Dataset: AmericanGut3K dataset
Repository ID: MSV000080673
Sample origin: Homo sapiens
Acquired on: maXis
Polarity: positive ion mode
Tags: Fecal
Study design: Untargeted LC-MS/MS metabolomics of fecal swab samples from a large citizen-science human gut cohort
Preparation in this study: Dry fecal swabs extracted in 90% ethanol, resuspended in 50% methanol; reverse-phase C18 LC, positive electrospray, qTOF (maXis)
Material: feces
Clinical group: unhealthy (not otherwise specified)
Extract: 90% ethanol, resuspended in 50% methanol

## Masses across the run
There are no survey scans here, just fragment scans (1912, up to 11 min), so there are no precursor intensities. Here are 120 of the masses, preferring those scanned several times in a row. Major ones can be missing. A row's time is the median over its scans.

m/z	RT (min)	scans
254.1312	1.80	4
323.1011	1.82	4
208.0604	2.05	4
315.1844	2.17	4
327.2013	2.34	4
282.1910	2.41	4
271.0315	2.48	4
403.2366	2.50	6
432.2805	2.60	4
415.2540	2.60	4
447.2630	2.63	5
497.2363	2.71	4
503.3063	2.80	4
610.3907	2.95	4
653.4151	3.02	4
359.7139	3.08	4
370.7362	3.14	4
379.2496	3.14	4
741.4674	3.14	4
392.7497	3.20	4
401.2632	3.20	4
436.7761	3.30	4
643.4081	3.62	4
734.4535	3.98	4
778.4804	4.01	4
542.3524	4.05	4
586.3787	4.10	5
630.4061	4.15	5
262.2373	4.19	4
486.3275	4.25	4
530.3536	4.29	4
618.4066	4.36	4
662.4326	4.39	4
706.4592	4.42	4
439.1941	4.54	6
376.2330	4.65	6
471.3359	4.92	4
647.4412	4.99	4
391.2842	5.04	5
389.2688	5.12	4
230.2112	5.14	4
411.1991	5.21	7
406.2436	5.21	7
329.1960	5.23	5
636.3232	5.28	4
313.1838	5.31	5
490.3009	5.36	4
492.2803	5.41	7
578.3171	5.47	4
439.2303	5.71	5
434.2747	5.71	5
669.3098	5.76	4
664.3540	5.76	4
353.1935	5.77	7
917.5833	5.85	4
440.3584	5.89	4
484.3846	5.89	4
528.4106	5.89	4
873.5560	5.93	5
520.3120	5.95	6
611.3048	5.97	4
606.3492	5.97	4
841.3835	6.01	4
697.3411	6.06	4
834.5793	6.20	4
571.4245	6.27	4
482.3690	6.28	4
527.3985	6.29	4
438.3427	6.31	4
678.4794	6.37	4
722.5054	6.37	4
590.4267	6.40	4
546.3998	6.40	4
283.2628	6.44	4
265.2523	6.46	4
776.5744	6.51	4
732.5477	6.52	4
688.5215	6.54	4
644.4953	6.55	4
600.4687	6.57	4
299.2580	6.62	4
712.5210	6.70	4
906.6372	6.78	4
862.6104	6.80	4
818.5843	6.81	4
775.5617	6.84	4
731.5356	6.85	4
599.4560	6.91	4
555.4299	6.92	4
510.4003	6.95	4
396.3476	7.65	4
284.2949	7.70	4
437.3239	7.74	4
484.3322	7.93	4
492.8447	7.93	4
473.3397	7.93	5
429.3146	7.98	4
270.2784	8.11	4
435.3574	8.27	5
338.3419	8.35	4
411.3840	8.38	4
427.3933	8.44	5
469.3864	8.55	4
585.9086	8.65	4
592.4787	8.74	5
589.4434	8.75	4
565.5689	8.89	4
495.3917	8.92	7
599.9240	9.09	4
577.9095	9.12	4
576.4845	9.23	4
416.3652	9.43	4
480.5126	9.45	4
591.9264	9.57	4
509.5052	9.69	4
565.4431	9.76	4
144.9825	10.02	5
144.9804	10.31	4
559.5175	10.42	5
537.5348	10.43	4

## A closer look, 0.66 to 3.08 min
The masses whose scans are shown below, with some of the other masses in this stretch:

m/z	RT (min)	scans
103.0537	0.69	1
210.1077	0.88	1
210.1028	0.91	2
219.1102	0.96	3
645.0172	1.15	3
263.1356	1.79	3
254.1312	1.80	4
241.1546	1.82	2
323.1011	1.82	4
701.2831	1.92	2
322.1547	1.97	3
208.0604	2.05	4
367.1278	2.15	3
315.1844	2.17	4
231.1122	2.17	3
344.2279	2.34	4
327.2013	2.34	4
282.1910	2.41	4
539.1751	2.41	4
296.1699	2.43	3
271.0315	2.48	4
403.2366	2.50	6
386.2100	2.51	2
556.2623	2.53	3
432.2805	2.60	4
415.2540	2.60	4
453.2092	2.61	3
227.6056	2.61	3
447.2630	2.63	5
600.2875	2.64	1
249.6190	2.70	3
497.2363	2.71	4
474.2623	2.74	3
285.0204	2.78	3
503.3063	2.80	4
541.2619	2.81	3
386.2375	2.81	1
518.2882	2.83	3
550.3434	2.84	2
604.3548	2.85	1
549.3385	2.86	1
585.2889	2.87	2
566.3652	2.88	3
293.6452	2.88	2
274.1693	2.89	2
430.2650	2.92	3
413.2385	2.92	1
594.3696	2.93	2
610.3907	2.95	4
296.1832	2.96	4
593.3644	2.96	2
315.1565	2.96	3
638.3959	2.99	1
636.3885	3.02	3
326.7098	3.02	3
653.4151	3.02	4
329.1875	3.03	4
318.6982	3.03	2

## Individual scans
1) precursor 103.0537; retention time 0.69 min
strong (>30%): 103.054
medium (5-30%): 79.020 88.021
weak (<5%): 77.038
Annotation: Tentative composition C8H7+. A better scan would help confirm this.

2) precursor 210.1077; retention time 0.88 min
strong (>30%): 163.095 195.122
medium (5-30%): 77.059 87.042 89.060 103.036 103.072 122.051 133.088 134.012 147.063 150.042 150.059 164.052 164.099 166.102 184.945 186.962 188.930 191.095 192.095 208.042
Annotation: Fragments with one fitting formula: 77.059 C3H9O2+.

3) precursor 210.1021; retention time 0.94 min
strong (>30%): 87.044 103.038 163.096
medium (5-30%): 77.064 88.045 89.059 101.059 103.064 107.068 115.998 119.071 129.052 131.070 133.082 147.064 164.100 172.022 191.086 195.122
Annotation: Fragments with one fitting formula: 89.059 C4H9O2+, 87.044 C4H7O2+.

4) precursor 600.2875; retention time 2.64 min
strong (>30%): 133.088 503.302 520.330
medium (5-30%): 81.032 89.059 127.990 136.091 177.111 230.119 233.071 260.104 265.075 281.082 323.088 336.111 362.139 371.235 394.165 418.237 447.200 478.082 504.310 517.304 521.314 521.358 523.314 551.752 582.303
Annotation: Losses from the precursor: SO3 to 520.330. Fragments with one fitting formula: 89.059 C4H9O2+.

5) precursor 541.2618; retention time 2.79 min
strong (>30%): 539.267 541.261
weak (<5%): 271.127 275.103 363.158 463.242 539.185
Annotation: Tentative composition C22H46KO12+. This ion alone may not settle the call.

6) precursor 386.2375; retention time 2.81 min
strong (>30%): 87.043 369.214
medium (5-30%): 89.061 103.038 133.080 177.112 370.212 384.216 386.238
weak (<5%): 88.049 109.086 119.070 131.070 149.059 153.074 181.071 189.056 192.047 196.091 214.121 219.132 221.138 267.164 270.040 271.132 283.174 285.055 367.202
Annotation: Ion C16H36NO9+, likely [M+NH4]+ of C16H32O9; structure open. A better scan would help confirm this.

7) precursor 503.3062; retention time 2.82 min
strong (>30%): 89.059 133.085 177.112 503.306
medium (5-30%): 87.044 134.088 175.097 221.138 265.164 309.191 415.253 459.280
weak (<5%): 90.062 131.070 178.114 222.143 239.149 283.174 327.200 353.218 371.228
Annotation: Fragment formulas: 265.164 C12H25O6+, 221.138 C10H21O5+, 175.097 C8H15O4+, 131.070 C6H11O3+, 89.059 C4H9O2+, 87.044 C4H7O2+. [M+H]+, C22H46O12, O(CCOCCOCCOCCO)CCOCCOCCOCCOCCOCCOCCO, undecaethylene glycol [level 2]

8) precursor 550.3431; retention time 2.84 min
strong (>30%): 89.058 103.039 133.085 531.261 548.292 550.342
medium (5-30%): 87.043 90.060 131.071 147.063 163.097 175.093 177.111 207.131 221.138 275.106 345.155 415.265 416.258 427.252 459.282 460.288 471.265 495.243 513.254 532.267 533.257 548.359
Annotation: Fragment formulas: 221.138 C10H21O5+, 163.097 C7H15O4+, 131.071 C6H11O3+, 103.039 C4H7O3+, 87.043 C4H7O2+. Tentative composition C23H52NO13+.

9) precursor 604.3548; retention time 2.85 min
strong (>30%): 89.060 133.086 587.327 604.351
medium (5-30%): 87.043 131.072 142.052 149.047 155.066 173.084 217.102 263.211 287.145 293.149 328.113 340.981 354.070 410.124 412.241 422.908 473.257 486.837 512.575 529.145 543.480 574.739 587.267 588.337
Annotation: Ion C26H54NO14+, likely [M+NH4]+ of C26H50O14; structure open. A better scan would help confirm this.

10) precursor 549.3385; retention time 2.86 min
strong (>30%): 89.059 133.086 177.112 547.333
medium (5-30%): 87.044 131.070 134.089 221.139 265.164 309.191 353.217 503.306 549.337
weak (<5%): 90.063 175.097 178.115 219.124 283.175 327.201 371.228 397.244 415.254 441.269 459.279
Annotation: Fragments with one fitting formula: 89.059 C4H9O2+, 87.044 C4H7O2+.

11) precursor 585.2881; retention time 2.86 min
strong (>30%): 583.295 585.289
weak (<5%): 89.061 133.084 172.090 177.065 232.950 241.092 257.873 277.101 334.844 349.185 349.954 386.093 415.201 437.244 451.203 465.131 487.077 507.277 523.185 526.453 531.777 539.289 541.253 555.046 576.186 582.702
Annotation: Tentative composition C24H50KO13+. A better scan would help confirm this.

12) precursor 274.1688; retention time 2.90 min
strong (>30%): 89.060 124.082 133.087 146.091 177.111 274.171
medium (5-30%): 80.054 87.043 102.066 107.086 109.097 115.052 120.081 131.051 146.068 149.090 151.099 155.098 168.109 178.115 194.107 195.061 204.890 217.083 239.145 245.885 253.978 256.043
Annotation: Fragments with one fitting formula: 107.086 C8H11+.

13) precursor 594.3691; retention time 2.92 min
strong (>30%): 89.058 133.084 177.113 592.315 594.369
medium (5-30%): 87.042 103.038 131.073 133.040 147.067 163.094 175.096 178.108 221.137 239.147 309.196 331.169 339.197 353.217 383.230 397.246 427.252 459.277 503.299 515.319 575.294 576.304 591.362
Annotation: Tentative composition C25H56NO14+. A better scan would help confirm this. Much of the strong signal is not assigned to this ion.

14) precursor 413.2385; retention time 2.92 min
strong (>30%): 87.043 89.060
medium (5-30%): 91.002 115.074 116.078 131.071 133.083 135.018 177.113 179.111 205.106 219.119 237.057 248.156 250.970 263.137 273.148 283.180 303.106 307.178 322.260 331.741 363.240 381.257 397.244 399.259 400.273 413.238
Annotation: Tentative composition C18H37O10+. A better scan would help confirm this.

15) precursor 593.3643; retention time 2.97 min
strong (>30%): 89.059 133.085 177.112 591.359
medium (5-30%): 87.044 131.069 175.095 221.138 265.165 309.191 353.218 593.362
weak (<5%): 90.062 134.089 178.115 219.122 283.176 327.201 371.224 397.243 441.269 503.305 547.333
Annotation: Fragments with one fitting formula: 89.059 C4H9O2+, 87.044 C4H7O2+.

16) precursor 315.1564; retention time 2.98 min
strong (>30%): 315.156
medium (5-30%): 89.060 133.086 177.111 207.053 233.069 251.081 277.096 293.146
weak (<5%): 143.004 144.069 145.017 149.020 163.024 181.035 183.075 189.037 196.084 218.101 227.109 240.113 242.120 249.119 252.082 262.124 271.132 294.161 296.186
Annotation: Fragments with one fitting formula: 89.060 C4H9O2+.

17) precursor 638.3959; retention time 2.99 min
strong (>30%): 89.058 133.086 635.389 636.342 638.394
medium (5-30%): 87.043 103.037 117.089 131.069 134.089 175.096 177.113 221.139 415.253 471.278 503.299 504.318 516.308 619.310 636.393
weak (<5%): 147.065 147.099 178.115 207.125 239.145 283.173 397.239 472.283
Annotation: Assigned ions: 504.318 C25H46NO9+, 415.253 C18H39O10+, 221.139 C10H21O5+, 175.096 C8H15O4+, 131.069 C6H11O3+, 87.043 C4H7O2+. Ion C27H60NO15+, likely [M+NH4]+ of C27H56O15; structure open.

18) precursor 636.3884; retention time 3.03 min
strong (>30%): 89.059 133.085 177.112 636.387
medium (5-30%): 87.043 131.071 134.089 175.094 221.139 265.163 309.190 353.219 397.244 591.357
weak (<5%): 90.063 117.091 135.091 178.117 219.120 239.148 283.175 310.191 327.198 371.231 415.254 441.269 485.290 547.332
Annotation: Fragments with one fitting formula: 131.071 C6H11O3+, 89.059 C4H9O2+, 87.043 C4H7O2+.

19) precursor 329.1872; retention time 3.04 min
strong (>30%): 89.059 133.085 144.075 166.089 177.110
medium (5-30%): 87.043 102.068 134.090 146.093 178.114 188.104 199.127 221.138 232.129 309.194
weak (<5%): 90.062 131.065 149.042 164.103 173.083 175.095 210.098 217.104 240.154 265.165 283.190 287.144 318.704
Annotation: Tentative composition C19H25N2O3+. A better scan would help confirm this. Much of the strong signal is not assigned to this ion.

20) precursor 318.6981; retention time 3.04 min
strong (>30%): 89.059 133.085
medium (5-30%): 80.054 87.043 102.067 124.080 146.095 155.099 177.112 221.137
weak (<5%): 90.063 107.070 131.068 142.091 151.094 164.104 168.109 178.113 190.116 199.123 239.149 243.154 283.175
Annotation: Fragments with one fitting formula: 89.059 C4H9O2+, 87.043 C4H7O2+.

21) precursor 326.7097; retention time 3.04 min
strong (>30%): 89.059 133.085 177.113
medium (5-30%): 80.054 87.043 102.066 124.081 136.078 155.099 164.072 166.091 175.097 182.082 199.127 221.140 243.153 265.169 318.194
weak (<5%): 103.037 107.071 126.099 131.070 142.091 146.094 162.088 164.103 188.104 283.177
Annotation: Fragments with one fitting formula: 89.059 C4H9O2+, 87.043 C4H7O2+.

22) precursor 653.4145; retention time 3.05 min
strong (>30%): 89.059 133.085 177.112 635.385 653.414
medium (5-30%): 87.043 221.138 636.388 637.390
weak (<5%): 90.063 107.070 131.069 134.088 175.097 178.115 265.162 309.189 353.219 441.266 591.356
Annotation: Fragments with one fitting formula: 89.059 C4H9O2+, 87.043 C4H7O2+.

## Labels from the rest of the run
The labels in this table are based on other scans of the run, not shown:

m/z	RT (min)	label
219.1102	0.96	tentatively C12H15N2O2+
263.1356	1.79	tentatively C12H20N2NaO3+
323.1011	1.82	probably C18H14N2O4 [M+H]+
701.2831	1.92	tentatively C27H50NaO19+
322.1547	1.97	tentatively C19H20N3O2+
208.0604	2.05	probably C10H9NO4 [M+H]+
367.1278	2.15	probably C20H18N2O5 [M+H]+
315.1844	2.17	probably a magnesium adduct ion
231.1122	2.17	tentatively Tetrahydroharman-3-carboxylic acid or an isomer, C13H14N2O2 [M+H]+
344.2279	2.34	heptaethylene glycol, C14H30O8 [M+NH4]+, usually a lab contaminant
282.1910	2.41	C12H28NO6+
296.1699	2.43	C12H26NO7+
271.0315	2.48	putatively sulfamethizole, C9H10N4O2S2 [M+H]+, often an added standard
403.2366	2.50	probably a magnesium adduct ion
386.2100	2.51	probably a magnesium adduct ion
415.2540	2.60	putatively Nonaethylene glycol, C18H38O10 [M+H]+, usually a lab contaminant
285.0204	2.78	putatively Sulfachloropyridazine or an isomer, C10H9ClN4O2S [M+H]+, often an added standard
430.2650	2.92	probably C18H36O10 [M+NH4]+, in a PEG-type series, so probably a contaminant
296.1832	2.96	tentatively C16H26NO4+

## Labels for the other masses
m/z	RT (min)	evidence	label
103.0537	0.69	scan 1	tentatively C8H7+
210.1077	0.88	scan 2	no label
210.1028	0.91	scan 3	no label
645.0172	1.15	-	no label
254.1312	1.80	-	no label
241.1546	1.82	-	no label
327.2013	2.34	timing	probably [M+H]+ of the molecule that gives 344.2279 (heptaethylene glycol), usually a lab contaminant
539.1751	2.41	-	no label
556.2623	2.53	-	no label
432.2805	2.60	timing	probably [M+NH4]+ of the molecule that gives 415.2540 (putatively Nonaethylene glycol), usually a lab contaminant
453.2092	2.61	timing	probably [M+K]+ of the molecule that gives 415.2540 (putatively Nonaethylene glycol), usually a lab contaminant
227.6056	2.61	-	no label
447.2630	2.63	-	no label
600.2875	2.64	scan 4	no label
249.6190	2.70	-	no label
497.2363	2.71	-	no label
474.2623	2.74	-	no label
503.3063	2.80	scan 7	putatively undecaethylene glycol, C22H46O12 [M+H]+, usually a lab contaminant
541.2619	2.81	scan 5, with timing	probably [M+K]+ of the molecule that gives 503.3063 (putatively undecaethylene glycol), usually a lab contaminant
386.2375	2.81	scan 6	probably C16H32O9 [M+NH4]+, in a PEG-type series, so probably a contaminant
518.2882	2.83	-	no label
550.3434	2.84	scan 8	tentatively C23H52NO13+, in a PEG-type series, so probably a contaminant
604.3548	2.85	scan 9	probably C26H50O14 [M+NH4]+
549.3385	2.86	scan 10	no label
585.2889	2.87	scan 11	tentatively C24H50KO13+
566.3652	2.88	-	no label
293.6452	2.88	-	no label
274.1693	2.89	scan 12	no label
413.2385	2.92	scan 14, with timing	probably [M+H]+ of the molecule that gives 430.2650 (C18H36O10), in a PEG-type series, so probably a contaminant
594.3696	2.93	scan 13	tentatively C25H56NO14+ (the spectrum may be mixed), in a PEG-type series, so probably a contaminant
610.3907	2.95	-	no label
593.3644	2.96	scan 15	no label
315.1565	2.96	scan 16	no label
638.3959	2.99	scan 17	probably C27H56O15 [M+NH4]+, in a PEG-type series, so probably a contaminant
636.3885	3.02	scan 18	no label
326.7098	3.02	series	likely a PEG-type polymer or detergent, one of a series with steps of C2H4O
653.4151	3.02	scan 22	no label
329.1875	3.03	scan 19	tentatively C19H25N2O3+ (the spectrum may be mixed)
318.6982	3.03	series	likely a PEG-type polymer or detergent, one of a series with steps of C2H4O

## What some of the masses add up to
- At 2.34 min, 2 masses probably come from one molecule, heptaethylene glycol (C14H30O8), usually a lab contaminant: 344.2279 [M+NH4]+ and 327.2013 [M+H]+.
- At 2.60 min, 3 masses probably come from one molecule, putatively Nonaethylene glycol (C18H38O10), usually a lab contaminant: 415.2540 [M+H]+, 432.2805 [M+NH4]+ and 453.2092 [M+K]+.
- At 2.80 min, 2 masses probably come from one molecule, putatively undecaethylene glycol (C22H46O12), usually a lab contaminant: 503.3063 [M+H]+ and 541.2619 [M+K]+.
- At 2.92 min, 2 masses probably come from one molecule, C18H36O10, in a PEG-type series, so probably a contaminant: 430.2650 [M+NH4]+ and 413.2385 [M+H]+.